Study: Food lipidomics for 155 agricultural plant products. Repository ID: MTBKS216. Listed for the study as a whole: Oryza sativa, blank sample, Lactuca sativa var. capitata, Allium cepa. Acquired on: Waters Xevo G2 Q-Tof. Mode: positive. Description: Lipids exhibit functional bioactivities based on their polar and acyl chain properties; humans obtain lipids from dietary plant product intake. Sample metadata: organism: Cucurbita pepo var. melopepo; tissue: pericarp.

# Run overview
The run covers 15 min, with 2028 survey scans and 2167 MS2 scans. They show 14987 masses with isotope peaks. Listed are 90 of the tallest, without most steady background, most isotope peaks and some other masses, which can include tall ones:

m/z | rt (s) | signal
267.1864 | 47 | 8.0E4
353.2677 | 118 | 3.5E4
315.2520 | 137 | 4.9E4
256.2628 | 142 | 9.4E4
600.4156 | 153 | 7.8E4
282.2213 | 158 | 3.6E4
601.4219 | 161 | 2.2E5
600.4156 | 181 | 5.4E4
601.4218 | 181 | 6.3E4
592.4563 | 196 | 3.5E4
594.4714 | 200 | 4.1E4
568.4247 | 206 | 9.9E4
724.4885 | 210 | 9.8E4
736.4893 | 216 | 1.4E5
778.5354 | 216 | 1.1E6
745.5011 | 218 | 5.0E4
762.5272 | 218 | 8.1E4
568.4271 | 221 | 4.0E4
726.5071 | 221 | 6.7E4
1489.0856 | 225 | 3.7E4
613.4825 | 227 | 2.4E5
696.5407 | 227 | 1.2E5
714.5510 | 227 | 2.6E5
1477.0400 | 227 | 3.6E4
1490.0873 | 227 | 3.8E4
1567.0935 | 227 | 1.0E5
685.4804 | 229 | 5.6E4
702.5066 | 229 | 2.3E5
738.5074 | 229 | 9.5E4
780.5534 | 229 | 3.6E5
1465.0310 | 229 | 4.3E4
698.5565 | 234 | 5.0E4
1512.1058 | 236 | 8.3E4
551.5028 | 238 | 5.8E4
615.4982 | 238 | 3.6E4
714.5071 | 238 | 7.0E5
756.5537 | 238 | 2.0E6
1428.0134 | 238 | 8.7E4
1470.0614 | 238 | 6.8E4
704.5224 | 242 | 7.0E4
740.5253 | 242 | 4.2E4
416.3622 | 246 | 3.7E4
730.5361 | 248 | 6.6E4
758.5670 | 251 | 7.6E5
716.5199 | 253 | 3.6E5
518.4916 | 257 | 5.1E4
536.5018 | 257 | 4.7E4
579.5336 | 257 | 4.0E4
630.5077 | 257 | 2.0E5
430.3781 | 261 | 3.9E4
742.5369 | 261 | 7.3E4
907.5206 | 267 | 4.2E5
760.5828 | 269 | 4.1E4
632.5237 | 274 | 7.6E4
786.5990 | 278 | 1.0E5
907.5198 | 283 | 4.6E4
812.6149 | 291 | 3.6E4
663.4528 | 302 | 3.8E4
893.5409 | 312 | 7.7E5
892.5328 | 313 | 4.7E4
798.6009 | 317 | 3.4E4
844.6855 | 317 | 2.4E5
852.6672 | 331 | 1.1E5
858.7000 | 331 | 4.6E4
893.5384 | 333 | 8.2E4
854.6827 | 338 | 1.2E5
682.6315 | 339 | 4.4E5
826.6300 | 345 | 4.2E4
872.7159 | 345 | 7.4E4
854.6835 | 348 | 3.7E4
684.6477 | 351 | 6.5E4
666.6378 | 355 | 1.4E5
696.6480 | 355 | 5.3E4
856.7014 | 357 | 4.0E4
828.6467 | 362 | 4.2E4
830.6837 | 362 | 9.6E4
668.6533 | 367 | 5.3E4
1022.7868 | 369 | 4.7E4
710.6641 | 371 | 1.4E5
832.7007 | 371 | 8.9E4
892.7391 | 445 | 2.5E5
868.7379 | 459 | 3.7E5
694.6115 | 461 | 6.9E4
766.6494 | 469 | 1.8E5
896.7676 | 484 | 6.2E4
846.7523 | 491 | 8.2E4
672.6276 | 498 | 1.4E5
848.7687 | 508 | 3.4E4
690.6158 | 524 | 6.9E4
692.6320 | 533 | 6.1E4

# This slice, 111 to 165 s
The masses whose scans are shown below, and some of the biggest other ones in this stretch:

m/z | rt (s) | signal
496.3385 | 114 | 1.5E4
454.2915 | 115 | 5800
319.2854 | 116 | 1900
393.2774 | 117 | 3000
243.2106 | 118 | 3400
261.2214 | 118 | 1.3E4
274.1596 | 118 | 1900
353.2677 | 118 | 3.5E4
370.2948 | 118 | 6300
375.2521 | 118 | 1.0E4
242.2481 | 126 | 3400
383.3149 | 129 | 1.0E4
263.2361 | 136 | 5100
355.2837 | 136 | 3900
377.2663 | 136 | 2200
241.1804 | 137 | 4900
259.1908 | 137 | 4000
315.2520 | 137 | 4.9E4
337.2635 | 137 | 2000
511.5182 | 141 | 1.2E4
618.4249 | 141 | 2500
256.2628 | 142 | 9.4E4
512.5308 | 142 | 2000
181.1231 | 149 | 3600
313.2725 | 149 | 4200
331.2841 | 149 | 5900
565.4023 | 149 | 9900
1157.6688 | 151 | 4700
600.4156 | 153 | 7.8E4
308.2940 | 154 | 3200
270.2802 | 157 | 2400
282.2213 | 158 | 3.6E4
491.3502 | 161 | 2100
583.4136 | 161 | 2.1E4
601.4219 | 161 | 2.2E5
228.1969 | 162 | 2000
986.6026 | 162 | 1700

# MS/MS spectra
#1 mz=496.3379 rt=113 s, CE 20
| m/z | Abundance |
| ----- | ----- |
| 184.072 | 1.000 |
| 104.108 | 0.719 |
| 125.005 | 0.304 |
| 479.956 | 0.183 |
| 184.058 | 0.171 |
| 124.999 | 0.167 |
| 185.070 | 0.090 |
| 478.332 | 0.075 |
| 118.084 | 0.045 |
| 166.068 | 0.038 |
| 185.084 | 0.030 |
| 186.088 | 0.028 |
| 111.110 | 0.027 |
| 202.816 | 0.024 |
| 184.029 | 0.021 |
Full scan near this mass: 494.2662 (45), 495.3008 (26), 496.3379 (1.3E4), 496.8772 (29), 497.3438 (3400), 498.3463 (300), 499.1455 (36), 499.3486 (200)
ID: Fragments are those of a lysophosphatidylcholine. Mass fits LPC 16:0, C24H50NO7P, as [M+H]+. Branching and the place of the chain on the backbone are not determined.
Peak assignments: 478.332 C24H49NO6P+ loss of H2O; 184.072 C5H15NO4P+; 124.999 C2H6O4P+; 104.108 C5H14NO+

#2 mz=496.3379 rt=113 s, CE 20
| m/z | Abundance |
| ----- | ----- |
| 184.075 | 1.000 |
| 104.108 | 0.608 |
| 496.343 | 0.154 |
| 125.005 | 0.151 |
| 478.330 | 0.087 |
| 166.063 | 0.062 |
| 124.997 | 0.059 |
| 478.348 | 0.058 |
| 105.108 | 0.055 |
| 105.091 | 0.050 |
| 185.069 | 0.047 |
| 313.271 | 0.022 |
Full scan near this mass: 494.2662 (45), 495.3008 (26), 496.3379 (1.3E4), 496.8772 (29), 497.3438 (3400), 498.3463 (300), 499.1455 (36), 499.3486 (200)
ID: LPC 16:0, C24H50NO7P, [M+H]+; lysophosphatidylcholine by its class-specific fragments.
Peak assignments: 496.343 C24H51NO7P+ precursor; 478.330 C24H49NO6P+ loss of H2O; 166.063 C5H13NO3P+; 105.091 C5H13O2+; 104.108 C5H14NO+

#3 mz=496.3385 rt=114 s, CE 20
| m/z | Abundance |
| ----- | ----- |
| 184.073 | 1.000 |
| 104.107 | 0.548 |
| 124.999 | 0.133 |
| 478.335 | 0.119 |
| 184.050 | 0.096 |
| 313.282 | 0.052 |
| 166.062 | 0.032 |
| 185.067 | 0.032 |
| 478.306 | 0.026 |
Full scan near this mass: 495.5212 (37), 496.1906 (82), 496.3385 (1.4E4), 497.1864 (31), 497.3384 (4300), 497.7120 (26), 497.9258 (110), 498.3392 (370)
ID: lysophosphatidylcholine; LPC 16:0; C24H50NO7P; [M+H]+.
Peak assignments: 184.073 C5H15NO4P+; 124.999 C2H6O4P+; 104.107 C5H14NO+

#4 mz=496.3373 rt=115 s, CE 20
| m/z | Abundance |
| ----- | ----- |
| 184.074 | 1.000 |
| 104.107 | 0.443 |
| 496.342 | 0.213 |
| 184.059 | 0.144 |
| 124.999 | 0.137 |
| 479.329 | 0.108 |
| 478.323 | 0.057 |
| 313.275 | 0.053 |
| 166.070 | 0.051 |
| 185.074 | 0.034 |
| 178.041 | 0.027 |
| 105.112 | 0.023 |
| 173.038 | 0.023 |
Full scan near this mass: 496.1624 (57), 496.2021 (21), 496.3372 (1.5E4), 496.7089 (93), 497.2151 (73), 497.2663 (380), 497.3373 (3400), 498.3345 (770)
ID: Lipid: LPC 16:0 (C24H50NO7P, [M+H]+).
Peak assignments: 496.342 C24H51NO7P+ precursor; 313.275 C19H37O3+; 184.059 C8H10NO4+; 124.999 C2H6O4P+; 104.107 C5H14NO+

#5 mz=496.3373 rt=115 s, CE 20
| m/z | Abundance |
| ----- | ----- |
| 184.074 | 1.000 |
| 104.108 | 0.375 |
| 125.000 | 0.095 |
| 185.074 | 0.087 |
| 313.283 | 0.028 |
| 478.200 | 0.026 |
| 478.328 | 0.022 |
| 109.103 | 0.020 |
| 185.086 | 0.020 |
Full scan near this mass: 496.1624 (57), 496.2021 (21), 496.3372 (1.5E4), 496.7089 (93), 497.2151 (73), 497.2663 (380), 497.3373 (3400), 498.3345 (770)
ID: Fragments are those of a lysophosphatidylcholine. Mass fits LPC 16:0, C24H50NO7P, as [M+H]+. The spectrum gives chain length, not branching or attachment site.
Peak assignments: 125.000 C2H6O4P+; 104.108 C5H14NO+

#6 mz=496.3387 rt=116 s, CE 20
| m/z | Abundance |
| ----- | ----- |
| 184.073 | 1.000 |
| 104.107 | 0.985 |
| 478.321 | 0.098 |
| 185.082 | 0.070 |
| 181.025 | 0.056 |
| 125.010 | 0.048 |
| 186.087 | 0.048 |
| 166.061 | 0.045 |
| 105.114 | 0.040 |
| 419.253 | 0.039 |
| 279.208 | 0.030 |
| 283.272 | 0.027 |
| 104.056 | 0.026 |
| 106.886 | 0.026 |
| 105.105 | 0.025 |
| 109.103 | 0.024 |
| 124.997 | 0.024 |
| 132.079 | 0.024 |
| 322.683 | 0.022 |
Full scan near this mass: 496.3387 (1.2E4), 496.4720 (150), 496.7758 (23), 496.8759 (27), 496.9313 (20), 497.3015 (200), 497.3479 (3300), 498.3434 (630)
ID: lysophosphatidylcholine; LPC 16:0; C24H50NO7P; [M+H]+.
Peak assignments: 186.087 C5H17NO4P+; 185.082 C9H13O4+; 184.073 C5H15NO4P+; 181.025 C5H10O5P+; 166.061 C5H13NO3P+; 104.107 C5H14NO+

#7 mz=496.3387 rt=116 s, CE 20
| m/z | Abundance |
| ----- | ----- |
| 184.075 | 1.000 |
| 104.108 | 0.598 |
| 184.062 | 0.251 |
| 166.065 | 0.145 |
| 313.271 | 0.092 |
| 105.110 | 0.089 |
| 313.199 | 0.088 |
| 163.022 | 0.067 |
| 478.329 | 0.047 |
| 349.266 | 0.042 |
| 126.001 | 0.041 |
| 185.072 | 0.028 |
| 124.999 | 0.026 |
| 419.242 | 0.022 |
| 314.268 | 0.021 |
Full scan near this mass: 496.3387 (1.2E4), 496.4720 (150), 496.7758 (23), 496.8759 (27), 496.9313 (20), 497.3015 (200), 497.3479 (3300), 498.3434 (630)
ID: LPC 16:0, C24H50NO7P, [M+H]+; lysophosphatidylcholine by its class-specific fragments.
Peak assignments: 478.329 C24H49NO6P+ loss of H2O; 313.271 C19H37O3+; 184.062 C8H10NO4+; 166.065 C12H8N+; 104.108 C5H14NO+

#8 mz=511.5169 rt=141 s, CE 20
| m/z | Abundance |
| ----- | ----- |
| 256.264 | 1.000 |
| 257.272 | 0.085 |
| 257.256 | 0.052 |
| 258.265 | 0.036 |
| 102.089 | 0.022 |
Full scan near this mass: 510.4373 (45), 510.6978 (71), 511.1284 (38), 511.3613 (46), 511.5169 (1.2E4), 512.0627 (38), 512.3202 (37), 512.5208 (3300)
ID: The ion is C32H67N2O2+. This ion alone may not settle the call.
Peak assignments: 257.256 C15H33N2O+; 256.264 C16H34NO+

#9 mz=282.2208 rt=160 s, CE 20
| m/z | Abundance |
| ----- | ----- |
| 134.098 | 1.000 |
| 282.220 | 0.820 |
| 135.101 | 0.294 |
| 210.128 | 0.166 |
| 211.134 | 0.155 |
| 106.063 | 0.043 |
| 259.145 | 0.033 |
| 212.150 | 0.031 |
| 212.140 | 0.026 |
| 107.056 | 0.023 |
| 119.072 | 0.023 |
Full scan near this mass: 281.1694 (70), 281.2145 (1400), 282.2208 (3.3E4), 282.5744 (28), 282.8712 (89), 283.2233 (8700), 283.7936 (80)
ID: [M+H]+ of C20H27N; best candidate, uncertain: N-phenyl-4-(2,4,4-trimethylpentan-2-yl)aniline, CC(C)(C)CC(C)(C)c1ccc(Nc2ccccc2)cc1. Likely class: Benzene and substituted derivatives.
Peak assignments: 282.220 C20H28N+ precursor; 210.128 C15H16N+ loss of C5H12; 134.098 C9H12N+; 106.063 C7H8N+
Chance of each structure for C20H27N [M+H]+: N-phenyl-4-(2,4,4-trimethylpentan-2-yl)aniline, CC(C)(C)CC(C)(C)c1ccc(Nc2ccccc2)cc1, p=0.57; DBDPA, CC(C)(C)c1ccc(Nc2ccc(C(C)(C)C)cc2)cc1, p=0.10; 4-(2-methylheptan-2-yl)-N-phenylaniline, CCCCCC(C)(C)c1ccc(Nc2ccccc2)cc1, p=0.06; none of these, p=0.27

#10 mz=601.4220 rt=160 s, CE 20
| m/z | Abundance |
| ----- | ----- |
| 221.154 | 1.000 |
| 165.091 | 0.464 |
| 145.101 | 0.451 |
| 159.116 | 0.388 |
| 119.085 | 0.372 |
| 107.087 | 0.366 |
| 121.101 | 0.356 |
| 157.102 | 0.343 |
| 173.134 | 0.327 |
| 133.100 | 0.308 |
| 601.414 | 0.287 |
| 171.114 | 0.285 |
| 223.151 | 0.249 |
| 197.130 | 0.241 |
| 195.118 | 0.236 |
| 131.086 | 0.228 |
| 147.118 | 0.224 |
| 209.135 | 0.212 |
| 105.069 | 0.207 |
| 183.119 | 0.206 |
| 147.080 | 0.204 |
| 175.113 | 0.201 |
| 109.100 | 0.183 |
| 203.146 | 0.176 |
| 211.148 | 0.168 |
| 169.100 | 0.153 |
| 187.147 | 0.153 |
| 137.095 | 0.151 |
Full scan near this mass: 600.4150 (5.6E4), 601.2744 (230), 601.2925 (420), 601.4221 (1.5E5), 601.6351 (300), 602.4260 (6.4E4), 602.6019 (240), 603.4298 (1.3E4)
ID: The ion is C40H57O4+. Likely class: Prenol lipids.
Peak assignments: 221.154 C14H21O2+; 211.148 C16H19+; 209.135 C16H17+; 197.130 C15H17+; 195.118 C15H15+; 187.147 C14H19+; 175.113 C12H15O+; 173.134 C13H17+; 169.100 C13H13+; 165.091 C10H13O2+; 159.116 C12H15+; 157.102 C12H13+; 147.118 C11H15+; 147.080 C10H11O+; 145.101 C11H13+; 137.095 C9H13O+; 133.100 C10H13+; 131.086 C10H11+; 121.101 C9H13+; 119.085 C9H11+; 109.100 C8H13+; 107.087 C8H11+; 105.069 C8H9+

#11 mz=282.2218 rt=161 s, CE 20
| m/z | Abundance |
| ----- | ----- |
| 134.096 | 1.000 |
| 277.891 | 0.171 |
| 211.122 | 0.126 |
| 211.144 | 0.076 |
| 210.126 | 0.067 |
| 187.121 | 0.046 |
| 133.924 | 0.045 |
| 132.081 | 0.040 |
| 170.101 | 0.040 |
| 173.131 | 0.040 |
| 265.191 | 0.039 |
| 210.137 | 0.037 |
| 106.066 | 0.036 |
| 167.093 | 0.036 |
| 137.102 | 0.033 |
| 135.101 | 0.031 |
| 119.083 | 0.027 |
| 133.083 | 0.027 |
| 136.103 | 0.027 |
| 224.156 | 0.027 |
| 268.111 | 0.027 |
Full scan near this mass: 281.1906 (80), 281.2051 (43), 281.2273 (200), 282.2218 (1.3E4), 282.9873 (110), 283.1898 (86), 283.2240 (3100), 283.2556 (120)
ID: Likely DBDPA, CC(C)(C)c1ccc(Nc2ccc(C(C)(C)C)cc2)cc1 (C20H27N, [M+H]+). Likely class: Benzene and substituted derivatives.
Peak assignments: 210.126 C15H16N+ loss of C5H12; 173.131 C13H17+; 134.096 C9H12N+; 132.081 C9H10N+
Chance of each structure for C20H27N [M+H]+: DBDPA, CC(C)(C)c1ccc(Nc2ccc(C(C)(C)C)cc2)cc1, p=0.72; N-phenyl-4-(2,4,4-trimethylpentan-2-yl)aniline, CC(C)(C)CC(C)(C)c1ccc(Nc2ccccc2)cc1, p=0.06; none of these, p=0.22

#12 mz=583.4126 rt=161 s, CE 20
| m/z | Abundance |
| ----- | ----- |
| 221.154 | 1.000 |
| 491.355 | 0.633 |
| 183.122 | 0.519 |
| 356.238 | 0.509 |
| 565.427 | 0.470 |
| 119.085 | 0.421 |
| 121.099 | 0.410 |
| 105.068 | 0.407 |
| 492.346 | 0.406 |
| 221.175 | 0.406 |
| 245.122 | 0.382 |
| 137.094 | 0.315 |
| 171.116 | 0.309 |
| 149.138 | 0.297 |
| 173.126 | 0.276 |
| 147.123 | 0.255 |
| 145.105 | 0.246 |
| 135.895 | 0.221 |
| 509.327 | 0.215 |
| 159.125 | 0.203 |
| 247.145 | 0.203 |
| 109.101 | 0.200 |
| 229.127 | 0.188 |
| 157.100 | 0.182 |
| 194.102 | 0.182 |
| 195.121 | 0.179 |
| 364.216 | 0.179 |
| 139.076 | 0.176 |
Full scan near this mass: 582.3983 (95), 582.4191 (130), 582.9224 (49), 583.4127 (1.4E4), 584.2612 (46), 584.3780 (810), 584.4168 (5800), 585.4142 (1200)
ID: Neutral losses: C3H9NO2 to 492.346. Low-mass fragments fit 147.123 C5H15N4O+.

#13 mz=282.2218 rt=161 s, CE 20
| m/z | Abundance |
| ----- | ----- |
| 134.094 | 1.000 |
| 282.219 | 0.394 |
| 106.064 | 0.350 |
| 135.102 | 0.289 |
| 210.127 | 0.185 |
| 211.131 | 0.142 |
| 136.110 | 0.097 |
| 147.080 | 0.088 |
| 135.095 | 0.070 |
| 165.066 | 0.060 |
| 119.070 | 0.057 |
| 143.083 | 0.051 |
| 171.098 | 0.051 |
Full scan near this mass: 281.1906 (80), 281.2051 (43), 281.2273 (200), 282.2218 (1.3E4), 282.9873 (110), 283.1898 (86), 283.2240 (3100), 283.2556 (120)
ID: The ion is C20H28N+. This scan alone may not settle the call. Some main peaks are unassigned, so the spectrum may be mixed.

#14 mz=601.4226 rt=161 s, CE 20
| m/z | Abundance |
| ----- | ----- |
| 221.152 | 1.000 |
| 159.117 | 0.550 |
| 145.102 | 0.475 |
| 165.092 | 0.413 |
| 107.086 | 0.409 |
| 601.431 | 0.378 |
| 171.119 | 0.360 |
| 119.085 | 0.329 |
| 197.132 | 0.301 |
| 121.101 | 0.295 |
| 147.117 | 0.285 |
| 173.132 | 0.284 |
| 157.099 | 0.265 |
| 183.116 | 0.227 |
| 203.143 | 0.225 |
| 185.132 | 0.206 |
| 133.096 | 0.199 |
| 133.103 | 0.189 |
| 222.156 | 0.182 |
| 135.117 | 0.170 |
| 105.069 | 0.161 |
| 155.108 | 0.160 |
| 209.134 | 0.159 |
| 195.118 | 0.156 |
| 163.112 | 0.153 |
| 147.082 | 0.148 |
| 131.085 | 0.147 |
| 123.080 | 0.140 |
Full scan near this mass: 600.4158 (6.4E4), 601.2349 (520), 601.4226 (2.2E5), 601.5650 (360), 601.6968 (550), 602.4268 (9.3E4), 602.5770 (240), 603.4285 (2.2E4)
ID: The ion is C40H57O4+. Likely class: Prenol lipids.
Peak assignments: 601.431 C40H57O4+ precursor; 221.152 C14H21O2+; 209.134 C16H17+; 203.143 C14H19O+; 197.132 C15H17+; 195.118 C15H15+; 185.132 C14H17+; 183.116 C14H15+; 173.132 C13H17+; 165.092 C10H13O2+; 163.112 C11H15O+; 159.117 C12H15+; 155.108 C9H15O2+; 147.117 C11H15+; 147.082 C10H11O+; 145.102 C11H13+; 135.117 C10H15+; 131.085 C10H11+; 123.080 C8H11O+; 121.101 C9H13+; 119.085 C9H11+; 107.086 C8H11+; 105.069 C8H9+

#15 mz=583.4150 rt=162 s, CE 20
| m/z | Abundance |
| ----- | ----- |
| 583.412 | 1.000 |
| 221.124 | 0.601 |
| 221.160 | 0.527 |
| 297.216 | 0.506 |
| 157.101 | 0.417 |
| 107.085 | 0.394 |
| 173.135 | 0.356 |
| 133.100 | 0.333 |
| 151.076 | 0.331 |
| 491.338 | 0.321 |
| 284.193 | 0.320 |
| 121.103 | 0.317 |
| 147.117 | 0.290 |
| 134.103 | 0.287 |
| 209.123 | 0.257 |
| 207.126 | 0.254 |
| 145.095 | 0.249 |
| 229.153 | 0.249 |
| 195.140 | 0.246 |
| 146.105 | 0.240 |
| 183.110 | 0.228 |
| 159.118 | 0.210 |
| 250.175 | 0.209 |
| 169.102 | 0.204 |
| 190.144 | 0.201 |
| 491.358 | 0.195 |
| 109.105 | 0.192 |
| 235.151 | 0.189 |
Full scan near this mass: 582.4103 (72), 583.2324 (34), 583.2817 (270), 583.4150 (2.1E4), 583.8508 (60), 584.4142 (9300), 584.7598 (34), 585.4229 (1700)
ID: The ion is C40H55O3+. This ion alone may not settle the call. Some main peaks are unassigned, so the spectrum may be mixed.

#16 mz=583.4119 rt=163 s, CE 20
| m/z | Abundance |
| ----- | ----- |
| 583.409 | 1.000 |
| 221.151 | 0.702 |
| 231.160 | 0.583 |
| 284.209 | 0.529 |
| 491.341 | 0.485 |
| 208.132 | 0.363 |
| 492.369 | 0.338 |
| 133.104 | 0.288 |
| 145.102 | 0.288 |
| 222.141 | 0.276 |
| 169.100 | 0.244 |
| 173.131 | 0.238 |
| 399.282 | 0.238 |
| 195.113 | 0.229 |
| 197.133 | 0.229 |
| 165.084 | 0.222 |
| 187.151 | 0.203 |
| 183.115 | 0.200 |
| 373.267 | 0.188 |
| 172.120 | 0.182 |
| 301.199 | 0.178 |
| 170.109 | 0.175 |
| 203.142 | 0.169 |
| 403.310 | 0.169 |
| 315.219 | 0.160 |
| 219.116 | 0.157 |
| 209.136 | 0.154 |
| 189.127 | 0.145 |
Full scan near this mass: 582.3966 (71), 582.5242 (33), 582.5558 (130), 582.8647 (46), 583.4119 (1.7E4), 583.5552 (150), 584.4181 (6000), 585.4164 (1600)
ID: The ion is C40H55O3+. This ion alone may not settle the call. Some main peaks are unassigned, so the spectrum may be mixed.

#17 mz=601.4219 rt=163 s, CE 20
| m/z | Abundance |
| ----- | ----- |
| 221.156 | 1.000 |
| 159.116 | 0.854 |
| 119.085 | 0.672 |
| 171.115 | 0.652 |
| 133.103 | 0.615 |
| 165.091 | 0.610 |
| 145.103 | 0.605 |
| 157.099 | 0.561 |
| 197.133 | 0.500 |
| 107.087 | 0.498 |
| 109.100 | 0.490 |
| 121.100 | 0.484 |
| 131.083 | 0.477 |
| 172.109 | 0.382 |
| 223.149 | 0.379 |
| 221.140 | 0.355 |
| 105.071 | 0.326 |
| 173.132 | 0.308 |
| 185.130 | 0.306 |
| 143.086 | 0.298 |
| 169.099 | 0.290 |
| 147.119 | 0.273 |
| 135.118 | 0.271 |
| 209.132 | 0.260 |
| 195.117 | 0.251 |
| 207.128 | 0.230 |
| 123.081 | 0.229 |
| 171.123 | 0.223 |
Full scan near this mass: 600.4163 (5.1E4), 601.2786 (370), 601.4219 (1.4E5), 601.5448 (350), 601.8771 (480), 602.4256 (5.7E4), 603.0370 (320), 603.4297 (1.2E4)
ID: The ion is C40H57O4+. Likely class: Prenol lipids. This scan alone may not settle the call.
Peak assignments: 223.149 C17H19+; 221.156 C14H21O2+; 209.132 C16H17+; 197.133 C15H17+; 195.117 C15H15+; 173.132 C13H17+; 169.099 C13H13+; 165.091 C10H13O2+; 159.116 C12H15+; 157.099 C12H13+; 145.103 C11H13+; 143.086 C11H11+; 135.118 C10H15+; 133.103 C10H13+; 123.081 C8H11O+; 121.100 C9H13+; 119.085 C9H11+; 109.100 C8H13+; 107.087 C8H11+; 105.071 C8H9+

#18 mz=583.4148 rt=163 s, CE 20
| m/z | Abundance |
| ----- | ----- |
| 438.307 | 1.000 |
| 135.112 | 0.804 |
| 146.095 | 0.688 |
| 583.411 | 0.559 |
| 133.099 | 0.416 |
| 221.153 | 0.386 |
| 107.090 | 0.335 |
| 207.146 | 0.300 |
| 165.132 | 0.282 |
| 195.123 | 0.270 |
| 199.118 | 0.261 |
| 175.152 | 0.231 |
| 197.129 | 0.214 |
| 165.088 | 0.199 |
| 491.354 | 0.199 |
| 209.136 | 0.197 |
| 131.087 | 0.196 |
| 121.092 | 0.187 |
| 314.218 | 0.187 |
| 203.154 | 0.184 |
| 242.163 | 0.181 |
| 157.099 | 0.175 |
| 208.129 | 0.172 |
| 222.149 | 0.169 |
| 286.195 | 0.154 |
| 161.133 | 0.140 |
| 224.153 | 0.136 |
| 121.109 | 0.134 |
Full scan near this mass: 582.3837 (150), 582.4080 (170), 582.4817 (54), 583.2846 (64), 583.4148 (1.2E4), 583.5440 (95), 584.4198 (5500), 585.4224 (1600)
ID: The ion is C40H55O3+. This ion alone may not settle the call. Some main peaks are unassigned, so the spectrum may be mixed.

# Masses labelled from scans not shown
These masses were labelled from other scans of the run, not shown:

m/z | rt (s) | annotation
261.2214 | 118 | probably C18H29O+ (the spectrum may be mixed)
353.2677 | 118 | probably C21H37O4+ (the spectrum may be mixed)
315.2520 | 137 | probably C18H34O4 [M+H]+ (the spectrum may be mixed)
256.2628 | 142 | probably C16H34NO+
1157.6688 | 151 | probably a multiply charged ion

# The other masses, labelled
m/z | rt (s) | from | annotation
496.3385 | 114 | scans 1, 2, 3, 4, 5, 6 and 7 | LPC 16:0, C24H50NO7P [M+H]+
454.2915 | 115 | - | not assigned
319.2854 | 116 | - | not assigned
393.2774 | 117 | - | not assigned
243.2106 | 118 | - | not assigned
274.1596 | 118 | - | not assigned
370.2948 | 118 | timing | probably [M+NH4]+ of the molecule that gives 353.2677 (C21H36O4)
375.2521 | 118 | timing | probably [M+Na]+ of the molecule that gives 353.2677 (C21H36O4)
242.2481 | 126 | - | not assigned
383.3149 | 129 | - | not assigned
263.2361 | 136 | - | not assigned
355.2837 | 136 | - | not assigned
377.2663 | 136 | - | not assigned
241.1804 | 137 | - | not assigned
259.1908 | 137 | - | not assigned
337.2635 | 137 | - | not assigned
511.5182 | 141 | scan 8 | probably C32H67N2O2+
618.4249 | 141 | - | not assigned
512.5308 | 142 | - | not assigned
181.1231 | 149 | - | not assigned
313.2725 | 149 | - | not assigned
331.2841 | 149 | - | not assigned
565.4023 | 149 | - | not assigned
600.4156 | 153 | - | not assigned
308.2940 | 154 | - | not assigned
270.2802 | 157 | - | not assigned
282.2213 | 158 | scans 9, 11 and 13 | likely DBDPA, C20H27N [M+H]+, usually a lab contaminant
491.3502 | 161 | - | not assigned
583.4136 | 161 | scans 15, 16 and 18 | probably C40H55O3+ (the spectrum may be mixed)
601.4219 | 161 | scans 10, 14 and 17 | C40H57O4+
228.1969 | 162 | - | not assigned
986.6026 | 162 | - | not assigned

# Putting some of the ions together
- At 118 s, 3 masses probably come from one molecule, C21H36O4: 353.2677 [M+H]+, 375.2521 [M+Na]+ and 370.2948 [M+NH4]+.